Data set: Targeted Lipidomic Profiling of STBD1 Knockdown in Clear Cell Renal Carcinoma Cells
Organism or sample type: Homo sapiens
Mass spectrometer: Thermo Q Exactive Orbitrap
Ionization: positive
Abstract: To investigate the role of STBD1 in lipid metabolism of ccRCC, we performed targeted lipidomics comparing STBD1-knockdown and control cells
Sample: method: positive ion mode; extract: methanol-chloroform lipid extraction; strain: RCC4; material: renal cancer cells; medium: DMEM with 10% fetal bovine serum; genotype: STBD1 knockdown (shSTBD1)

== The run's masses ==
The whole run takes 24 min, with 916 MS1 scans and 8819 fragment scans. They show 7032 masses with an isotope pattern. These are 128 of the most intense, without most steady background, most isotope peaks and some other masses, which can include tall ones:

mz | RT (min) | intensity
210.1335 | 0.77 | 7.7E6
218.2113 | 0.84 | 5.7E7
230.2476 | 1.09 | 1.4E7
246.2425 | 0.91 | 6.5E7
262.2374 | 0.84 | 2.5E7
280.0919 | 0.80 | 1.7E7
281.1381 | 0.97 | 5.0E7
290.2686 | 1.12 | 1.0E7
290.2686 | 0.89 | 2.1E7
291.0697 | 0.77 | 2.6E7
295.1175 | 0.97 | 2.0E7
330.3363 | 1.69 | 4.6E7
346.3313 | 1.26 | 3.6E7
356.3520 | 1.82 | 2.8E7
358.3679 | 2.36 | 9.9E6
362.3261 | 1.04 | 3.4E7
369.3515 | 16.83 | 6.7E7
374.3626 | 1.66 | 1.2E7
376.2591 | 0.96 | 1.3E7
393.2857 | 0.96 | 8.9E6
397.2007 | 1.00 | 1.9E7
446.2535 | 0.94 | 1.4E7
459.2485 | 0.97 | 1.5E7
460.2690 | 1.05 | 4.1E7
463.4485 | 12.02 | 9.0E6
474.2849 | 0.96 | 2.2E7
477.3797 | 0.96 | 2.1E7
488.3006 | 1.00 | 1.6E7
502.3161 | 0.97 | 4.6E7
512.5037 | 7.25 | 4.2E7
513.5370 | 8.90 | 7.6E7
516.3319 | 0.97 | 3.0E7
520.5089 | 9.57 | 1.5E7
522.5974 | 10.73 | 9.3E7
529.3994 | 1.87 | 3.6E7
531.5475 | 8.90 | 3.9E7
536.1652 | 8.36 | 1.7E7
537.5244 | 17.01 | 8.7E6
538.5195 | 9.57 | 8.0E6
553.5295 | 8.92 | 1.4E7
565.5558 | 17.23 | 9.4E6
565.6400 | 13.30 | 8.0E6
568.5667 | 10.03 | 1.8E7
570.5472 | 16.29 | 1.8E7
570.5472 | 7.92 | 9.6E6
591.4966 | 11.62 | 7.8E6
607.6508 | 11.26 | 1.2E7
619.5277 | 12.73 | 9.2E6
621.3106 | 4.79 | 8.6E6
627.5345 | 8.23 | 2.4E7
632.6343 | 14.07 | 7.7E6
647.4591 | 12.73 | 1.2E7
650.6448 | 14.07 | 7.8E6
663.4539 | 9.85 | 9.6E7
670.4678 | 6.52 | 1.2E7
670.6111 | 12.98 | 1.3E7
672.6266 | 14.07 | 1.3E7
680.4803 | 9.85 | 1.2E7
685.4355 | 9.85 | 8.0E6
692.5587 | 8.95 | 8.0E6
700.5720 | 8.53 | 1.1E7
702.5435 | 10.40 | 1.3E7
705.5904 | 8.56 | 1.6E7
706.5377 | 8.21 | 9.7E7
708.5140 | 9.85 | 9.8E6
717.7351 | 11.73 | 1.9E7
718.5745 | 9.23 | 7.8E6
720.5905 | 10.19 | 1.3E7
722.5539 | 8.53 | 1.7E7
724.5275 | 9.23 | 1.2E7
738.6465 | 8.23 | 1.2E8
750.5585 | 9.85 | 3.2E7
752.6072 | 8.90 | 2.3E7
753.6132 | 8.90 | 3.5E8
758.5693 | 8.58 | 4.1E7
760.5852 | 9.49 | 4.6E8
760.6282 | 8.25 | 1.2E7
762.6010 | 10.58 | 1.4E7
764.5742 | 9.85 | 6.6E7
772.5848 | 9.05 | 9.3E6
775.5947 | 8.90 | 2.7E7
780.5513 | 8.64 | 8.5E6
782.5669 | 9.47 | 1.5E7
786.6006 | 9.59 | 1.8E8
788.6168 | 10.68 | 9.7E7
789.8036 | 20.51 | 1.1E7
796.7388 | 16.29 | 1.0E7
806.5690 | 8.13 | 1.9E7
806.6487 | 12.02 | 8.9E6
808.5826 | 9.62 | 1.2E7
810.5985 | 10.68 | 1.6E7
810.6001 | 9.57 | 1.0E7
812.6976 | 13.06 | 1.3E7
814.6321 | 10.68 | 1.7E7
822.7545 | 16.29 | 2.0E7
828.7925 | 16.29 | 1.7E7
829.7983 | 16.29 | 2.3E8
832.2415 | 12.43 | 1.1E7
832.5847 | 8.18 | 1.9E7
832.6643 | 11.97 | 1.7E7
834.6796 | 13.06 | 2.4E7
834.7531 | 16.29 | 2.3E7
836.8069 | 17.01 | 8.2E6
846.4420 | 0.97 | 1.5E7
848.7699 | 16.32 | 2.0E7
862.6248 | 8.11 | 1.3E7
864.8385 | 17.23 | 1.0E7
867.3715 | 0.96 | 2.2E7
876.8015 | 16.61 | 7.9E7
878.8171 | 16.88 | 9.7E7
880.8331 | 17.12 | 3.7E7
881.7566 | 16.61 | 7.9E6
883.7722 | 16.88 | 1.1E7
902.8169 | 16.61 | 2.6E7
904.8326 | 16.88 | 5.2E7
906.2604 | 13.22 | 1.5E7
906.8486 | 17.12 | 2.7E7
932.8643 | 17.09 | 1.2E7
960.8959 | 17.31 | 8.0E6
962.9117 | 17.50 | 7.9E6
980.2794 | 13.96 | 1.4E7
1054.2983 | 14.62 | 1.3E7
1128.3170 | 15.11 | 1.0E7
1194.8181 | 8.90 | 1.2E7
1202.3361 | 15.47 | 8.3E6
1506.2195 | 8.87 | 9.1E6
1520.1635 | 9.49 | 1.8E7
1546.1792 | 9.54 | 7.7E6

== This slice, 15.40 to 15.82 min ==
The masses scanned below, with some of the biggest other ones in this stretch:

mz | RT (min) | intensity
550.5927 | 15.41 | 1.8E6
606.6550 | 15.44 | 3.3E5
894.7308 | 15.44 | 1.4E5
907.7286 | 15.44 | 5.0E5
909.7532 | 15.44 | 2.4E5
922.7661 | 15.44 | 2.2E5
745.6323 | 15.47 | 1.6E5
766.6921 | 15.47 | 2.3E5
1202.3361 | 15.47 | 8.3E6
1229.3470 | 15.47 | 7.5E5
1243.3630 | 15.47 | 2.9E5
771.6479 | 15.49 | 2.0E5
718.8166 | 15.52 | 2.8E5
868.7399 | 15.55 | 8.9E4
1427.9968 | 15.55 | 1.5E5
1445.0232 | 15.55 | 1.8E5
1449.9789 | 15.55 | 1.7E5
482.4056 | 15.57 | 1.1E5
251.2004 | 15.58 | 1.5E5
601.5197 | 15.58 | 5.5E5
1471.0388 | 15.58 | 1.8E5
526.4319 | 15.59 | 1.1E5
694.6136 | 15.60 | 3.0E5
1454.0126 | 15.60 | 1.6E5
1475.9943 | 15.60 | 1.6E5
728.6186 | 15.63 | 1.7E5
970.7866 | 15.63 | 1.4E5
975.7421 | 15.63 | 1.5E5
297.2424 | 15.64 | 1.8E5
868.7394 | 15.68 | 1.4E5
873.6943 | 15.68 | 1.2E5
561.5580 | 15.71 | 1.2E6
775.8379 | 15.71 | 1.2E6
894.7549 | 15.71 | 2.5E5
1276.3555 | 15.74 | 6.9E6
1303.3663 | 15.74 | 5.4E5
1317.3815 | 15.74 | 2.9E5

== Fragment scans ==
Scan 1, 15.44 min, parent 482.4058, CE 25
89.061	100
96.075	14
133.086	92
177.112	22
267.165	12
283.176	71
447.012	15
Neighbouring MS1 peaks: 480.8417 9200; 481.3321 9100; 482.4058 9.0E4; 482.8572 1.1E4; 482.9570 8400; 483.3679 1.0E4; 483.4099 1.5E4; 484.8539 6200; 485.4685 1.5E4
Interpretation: Ion C25H56NO7+, likely [M+NH4]+ of C25H52O7; structure open. Estimated probability 0.92.
Ranked candidates for C25H52O7 [M+NH4]+: 28% CCCCCCCCCCCCCOCCOCCOCCOCCOCCOCCO; 6% CCCCCCCCCCCC(C)OCCOCCOCCOCCOCCOCCO (in silico); 66% none of these
Peak formulas, by exact mass: 283.176 C12H27O7+

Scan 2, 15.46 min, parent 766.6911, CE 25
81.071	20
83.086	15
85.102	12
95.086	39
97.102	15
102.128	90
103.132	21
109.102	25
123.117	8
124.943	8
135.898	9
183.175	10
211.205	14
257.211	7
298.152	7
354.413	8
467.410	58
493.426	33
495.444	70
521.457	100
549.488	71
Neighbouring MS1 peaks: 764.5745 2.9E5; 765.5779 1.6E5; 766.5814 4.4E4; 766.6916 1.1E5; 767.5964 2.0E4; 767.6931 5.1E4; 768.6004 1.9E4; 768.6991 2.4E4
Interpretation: The ion is C47H92NO6+. Estimated probability 1.00. Likely class: Glycerolipids.
Peak formulas, by exact mass: 81.071 C6H9+; 83.086 C6H11+; 85.102 C6H13+; 95.086 C7H11+; 97.102 C7H13+; 109.102 C8H13+; 123.117 C9H15+; 183.175 C12H23O+; 495.444 C31H59O4+; 521.457 C33H61O4+

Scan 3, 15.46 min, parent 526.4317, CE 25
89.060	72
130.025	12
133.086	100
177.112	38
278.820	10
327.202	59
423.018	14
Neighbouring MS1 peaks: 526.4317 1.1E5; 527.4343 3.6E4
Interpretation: Ion C27H60NO8+, likely [M+NH4]+ of C27H56O8; structure open. Estimated probability 0.97.
Ranked candidates for C27H56O8 [M+NH4]+: 19% CCCCCCCCCCCCCOCCOCCOCCOCCOCCOCCOCCO; 10% CCCCCCCCCCCC(C)OCCOCCOCCOCCOCCOCCOCCO (in silico); 71% none of these
Peak formulas, by exact mass: 327.202 C14H31O8+

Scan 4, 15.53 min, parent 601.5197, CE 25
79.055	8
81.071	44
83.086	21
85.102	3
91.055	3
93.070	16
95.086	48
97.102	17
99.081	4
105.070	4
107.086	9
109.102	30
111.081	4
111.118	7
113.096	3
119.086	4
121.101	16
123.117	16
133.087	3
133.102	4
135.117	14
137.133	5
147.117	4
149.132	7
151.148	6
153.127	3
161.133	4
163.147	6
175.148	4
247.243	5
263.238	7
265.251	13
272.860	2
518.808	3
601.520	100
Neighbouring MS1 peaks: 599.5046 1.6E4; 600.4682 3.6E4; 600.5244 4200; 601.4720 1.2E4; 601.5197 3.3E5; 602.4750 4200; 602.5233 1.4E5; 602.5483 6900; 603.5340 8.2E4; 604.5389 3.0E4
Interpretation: Ion C39H69O4+, likely [M+H-H2O]+ of C39H70O5; structure open. Estimated probability 0.95.
Peak formulas, by exact mass: 79.055 C6H7+; 81.071 C6H9+; 83.086 C6H11+; 85.102 C6H13+; 91.055 C7H7+; 93.070 C7H9+; 95.086 C7H11+; 97.102 C7H13+; 99.081 C6H11O+; 105.070 C8H9+; 107.086 C8H11+; 109.102 C8H13+; 111.081 C7H11O+; 111.118 C8H15+; 113.096 C7H13O+; 119.086 C9H11+; 121.101 C9H13+; 123.117 C9H15+; 133.102 C10H13+; 135.117 C10H15+; 137.133 C10H17+; 147.117 C11H15+; 149.132 C11H17+; 151.148 C11H19+; 161.133 C12H17+; 175.148 C13H19+; 247.243 C18H31+; 263.238 C18H31O+; 601.520 precursor

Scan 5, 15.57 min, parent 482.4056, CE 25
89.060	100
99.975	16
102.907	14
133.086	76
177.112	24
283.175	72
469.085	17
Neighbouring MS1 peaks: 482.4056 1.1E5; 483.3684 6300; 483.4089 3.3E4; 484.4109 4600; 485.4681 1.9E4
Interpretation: Ion C25H56NO7+, likely [M+NH4]+ of C25H52O7; structure open. Estimated probability 0.92.
Ranked candidates for C25H52O7 [M+NH4]+: 28% CCCCCCCCCCCCCOCCOCCOCCOCCOCCOCCO; 6% CCCCCCCCCCCC(C)OCCOCCOCCOCCOCCOCCO (in silico); 66% none of these

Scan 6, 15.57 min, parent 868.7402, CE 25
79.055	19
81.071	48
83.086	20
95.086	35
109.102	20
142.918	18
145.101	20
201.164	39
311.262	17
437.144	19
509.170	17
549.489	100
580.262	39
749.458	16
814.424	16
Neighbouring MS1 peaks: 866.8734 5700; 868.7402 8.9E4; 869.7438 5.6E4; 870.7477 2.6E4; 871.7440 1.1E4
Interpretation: Ion formula probably C55H98NO6+.
Peak formulas, by exact mass: 79.055 C6H7+; 81.071 C6H9+; 83.086 C6H11+; 95.086 C7H11+; 109.102 C8H13+; 311.262 C22H33N+•; 549.489 C35H65O4+

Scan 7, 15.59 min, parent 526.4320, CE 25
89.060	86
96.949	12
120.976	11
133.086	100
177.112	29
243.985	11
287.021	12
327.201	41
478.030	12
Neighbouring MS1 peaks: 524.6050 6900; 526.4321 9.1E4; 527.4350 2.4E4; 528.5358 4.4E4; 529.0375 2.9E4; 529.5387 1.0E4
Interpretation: Ion C27H60NO8+, likely [M+NH4]+ of C27H56O8; structure open. Estimated probability 0.96.
Ranked candidates for C27H56O8 [M+NH4]+: 19% CCCCCCCCCCCCCOCCOCCOCCOCCOCCOCCOCCO; 10% CCCCCCCCCCCC(C)OCCOCCOCCOCCOCCOCCOCCO (in silico); 71% none of these

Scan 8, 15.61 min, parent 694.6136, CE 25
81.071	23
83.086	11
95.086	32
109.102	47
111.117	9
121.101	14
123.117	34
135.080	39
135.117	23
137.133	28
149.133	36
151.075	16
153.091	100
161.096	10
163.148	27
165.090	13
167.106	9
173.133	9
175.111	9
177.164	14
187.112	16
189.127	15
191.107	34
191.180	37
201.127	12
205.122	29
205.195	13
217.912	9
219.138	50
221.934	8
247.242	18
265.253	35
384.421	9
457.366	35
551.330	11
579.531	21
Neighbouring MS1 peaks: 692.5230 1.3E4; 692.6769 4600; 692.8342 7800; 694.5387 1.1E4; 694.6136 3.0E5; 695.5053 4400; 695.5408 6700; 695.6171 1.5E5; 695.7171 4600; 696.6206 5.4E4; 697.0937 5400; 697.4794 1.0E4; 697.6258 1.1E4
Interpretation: Ion C46H80NO3+, likely [M+NH4]+ of C46H76O3; structure open. Estimated probability 0.92. Likely class: Prenol lipids.
Ranked candidates for C46H76O3 [M+NH4]+: 11% CCCCCCCCCCCCCCCCCC(=O)Oc1cc2c(c(C)c1C)OC(C)(CCC=C(C)CCC=C(C)CCC=C(C)C)CC2 (in silico); 89% none of these
Peak formulas, by exact mass: 81.071 C6H9+; 83.086 C6H11+; 95.086 C7H11+; 109.102 C8H13+; 111.117 C8H15+; 121.101 C9H13+; 123.117 C9H15+; 135.080 C9H11O+; 135.117 C10H15+; 137.133 C10H17+; 149.133 C11H17+; 151.075 C9H11O2+; 153.091 C9H13O2+; 161.096 C11H13O+; 163.148 C12H19+; 167.106 C10H15O2+; 173.133 C13H17+; 189.127 C13H17O+; 191.107 C12H15O2+; 191.180 C14H23+; 219.138 C14H19O2+; 384.421 C25H54NO+

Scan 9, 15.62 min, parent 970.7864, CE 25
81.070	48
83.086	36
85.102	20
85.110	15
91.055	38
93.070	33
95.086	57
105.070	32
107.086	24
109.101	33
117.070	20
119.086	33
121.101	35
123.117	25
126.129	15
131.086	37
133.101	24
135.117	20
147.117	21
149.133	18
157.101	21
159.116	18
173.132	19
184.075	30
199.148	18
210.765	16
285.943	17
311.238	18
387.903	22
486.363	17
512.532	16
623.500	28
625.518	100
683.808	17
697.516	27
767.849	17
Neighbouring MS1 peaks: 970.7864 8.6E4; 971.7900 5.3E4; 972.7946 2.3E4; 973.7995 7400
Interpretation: Level 4: C63H104NO6+.
Peak formulas, by exact mass: 81.070 C6H9+; 83.086 C6H11+; 85.102 C6H13+; 91.055 C7H7+; 93.070 C7H9+; 95.086 C7H11+; 105.070 C8H9+; 107.086 C8H11+; 109.101 C8H13+; 117.070 C9H9+; 119.086 C9H11+; 121.101 C9H13+; 123.117 C9H15+; 126.129 C8H16N+; 131.086 C10H11+; 133.101 C10H13+; 135.117 C10H15+; 147.117 C11H15+; 149.133 C11H17+; 157.101 C12H13+; 173.132 C13H17+; 311.238 C22H31O+

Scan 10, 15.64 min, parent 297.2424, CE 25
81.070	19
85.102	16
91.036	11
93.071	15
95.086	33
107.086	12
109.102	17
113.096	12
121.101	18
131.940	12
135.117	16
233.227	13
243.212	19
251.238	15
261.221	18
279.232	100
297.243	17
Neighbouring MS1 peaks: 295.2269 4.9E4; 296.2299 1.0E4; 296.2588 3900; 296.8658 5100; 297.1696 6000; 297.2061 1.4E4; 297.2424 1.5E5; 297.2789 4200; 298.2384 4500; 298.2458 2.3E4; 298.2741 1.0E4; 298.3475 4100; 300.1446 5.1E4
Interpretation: The ion is C18H33O3+. Estimated probability 1.00.
Peak formulas, by exact mass: 81.070 C6H9+; 85.102 C6H13+; 93.071 C7H9+; 95.086 C7H11+; 107.086 C8H11+; 109.102 C8H13+; 113.096 C7H13O+; 121.101 C9H13+; 135.117 C10H15+; 233.227 C17H29+ (CH2O2 + H2O lost); 243.212 C18H27+ (3 H2O lost); 251.238 C17H31O+ (CH2O2 lost); 279.232 C18H31O2+ (H2O lost); 297.243 precursor

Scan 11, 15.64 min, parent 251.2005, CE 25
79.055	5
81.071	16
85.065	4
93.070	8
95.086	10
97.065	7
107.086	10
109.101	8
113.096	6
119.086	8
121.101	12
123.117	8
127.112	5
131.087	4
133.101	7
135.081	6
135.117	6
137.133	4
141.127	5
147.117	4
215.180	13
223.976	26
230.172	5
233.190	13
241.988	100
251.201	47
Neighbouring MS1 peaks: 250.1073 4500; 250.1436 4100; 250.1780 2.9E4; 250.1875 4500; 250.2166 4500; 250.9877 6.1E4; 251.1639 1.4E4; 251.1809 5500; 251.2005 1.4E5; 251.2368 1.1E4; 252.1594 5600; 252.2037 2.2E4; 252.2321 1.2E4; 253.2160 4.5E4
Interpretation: The ion is C16H27O2+.

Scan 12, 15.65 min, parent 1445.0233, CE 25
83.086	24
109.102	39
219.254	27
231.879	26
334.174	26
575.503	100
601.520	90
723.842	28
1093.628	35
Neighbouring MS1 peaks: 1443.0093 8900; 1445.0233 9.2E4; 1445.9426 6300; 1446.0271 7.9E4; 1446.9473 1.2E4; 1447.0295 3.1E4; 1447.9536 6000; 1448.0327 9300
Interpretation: Ion formula probably C79H148NO17P2+. Much of the strong signal is not assigned to this ion.

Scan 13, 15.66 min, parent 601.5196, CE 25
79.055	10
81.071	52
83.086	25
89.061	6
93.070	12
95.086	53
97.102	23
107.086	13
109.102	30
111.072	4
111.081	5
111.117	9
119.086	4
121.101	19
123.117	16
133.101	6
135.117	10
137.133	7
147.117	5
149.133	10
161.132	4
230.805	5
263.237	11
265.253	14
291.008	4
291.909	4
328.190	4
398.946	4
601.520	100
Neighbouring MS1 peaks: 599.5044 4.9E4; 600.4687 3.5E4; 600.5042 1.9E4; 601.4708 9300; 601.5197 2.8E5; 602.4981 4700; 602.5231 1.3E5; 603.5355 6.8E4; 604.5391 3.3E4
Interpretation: The ion is C39H69O4+. Estimated probability 1.00.
Peak formulas, by exact mass: 79.055 C6H7+; 81.071 C6H9+; 83.086 C6H11+; 93.070 C7H9+; 95.086 C7H11+; 97.102 C7H13+; 107.086 C8H11+; 109.102 C8H13+; 111.081 C7H11O+; 111.117 C8H15+; 119.086 C9H11+; 121.101 C9H13+; 123.117 C9H15+; 133.101 C10H13+; 135.117 C10H15+; 137.133 C10H17+; 147.117 C11H15+; 149.133 C11H17+; 263.237 C18H31O+; 265.253 C18H33O+; 601.520 precursor

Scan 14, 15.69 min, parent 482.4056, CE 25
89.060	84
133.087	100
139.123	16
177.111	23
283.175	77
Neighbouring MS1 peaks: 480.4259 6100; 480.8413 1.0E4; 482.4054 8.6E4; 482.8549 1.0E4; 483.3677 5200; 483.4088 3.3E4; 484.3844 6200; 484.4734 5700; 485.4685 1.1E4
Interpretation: Tentatively CCCCCCCCCCCCCOCCOCCOCCOCCOCCOCCO or a related isomer (C25H52O7, [M+NH4]+). Estimated probability 0.52. Likely class: Organooxygen compounds.
Ranked candidates for C25H52O7 [M+NH4]+: 32% CCCCCCCCCCCCCOCCOCCOCCOCCOCCOCCO; 68% none of these

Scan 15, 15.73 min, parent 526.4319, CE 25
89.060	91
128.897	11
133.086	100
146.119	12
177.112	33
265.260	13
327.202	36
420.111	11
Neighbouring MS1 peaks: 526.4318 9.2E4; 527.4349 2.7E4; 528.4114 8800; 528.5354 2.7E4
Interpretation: Ion C27H60NO8+, likely [M+NH4]+ of C27H56O8; structure open. Estimated probability 0.97.
Ranked candidates for C27H56O8 [M+NH4]+: 19% CCCCCCCCCCCCCOCCOCCOCCOCCOCCOCCOCCO; 10% CCCCCCCCCCCC(C)OCCOCCOCCOCCOCCOCCOCCO (in silico); 71% none of these
Peak formulas, by exact mass: 327.202 C14H31O8+

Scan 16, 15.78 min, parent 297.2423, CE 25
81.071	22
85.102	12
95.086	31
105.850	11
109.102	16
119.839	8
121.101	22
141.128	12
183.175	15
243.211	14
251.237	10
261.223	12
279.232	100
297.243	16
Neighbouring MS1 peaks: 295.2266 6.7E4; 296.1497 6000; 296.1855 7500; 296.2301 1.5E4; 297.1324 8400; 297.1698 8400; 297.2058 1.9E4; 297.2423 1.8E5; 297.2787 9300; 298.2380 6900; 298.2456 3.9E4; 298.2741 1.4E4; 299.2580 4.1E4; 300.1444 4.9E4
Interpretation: The ion is C18H33O3+. Estimated probability 1.00.
Peak formulas, by exact mass: 81.071 C6H9+; 85.102 C6H13+; 95.086 C7H11+; 109.102 C8H13+; 121.101 C9H13+; 141.128 C9H17O+; 183.175 C12H23O+; 261.223 C18H29O+ (2 H2O lost); 297.243 precursor

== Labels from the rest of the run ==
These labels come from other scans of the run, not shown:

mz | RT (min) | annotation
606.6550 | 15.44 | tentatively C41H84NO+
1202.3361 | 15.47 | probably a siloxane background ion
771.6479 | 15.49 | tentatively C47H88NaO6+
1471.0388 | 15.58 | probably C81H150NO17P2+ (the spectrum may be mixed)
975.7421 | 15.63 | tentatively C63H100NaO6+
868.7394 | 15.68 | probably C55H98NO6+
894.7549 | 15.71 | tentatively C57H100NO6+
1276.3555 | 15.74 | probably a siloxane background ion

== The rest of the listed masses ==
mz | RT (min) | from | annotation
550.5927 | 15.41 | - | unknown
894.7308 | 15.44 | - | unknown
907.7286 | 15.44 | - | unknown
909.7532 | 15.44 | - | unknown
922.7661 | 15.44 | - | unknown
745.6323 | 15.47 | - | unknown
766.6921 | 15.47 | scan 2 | C47H92NO6+
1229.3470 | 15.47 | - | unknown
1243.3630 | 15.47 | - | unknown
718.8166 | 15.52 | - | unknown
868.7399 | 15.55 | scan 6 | tentatively C55H98NO6+
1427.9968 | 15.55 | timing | probably [M+H]+ of the molecule that gives 1445.0232 (tentatively C79H144O17P2)
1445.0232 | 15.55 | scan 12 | tentatively C79H148NO17P2+ (the spectrum may be mixed), which with 1427.9968 and 1449.9789 fits [M+NH4]+ of C79H144O17P2
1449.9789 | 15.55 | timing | probably [M+Na]+ of the molecule that gives 1445.0232 (tentatively C79H144O17P2)
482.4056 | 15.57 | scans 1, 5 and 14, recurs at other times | tentatively CCCCCCCCCCCCCOCCOCCOCCOCCOCCOCCO or an isomer, C25H52O7 [M+NH4]+, usually a lab contaminant (perhaps background, or a peak's tail)
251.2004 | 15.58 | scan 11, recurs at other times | probably C16H27O2+ (perhaps background, or a peak's tail)
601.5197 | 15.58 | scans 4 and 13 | probably C39H70O5 [M+H-H2O]+
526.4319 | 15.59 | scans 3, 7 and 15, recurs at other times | probably C27H56O8 [M+NH4]+ (perhaps background, or a peak's tail)
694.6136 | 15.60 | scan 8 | probably C46H76O3 [M+NH4]+
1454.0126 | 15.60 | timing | probably [M+H]+ of the molecule that gives 1471.0388 (C81H146O17P2)
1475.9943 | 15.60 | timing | probably [M+Na]+ of the molecule that gives 1471.0388 (C81H146O17P2)
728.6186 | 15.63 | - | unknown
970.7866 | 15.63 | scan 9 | C63H104NO6+
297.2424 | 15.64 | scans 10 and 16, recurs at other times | C18H33O3+ (perhaps background, or a peak's tail)
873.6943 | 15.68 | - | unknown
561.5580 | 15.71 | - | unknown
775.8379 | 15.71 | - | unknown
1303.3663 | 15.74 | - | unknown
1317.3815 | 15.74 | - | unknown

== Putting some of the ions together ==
- At 15.55 min, 3 masses probably come from one molecule, C79H144O17P2: 1445.0232 [M+NH4]+, 1427.9968 [M+H]+ and 1449.9789 [M+Na]+.
- At 15.58 min, 3 masses probably come from one molecule, C81H146O17P2: 1471.0388 [M+NH4]+, 1454.0126 [M+H]+ and 1475.9943 [M+Na]+.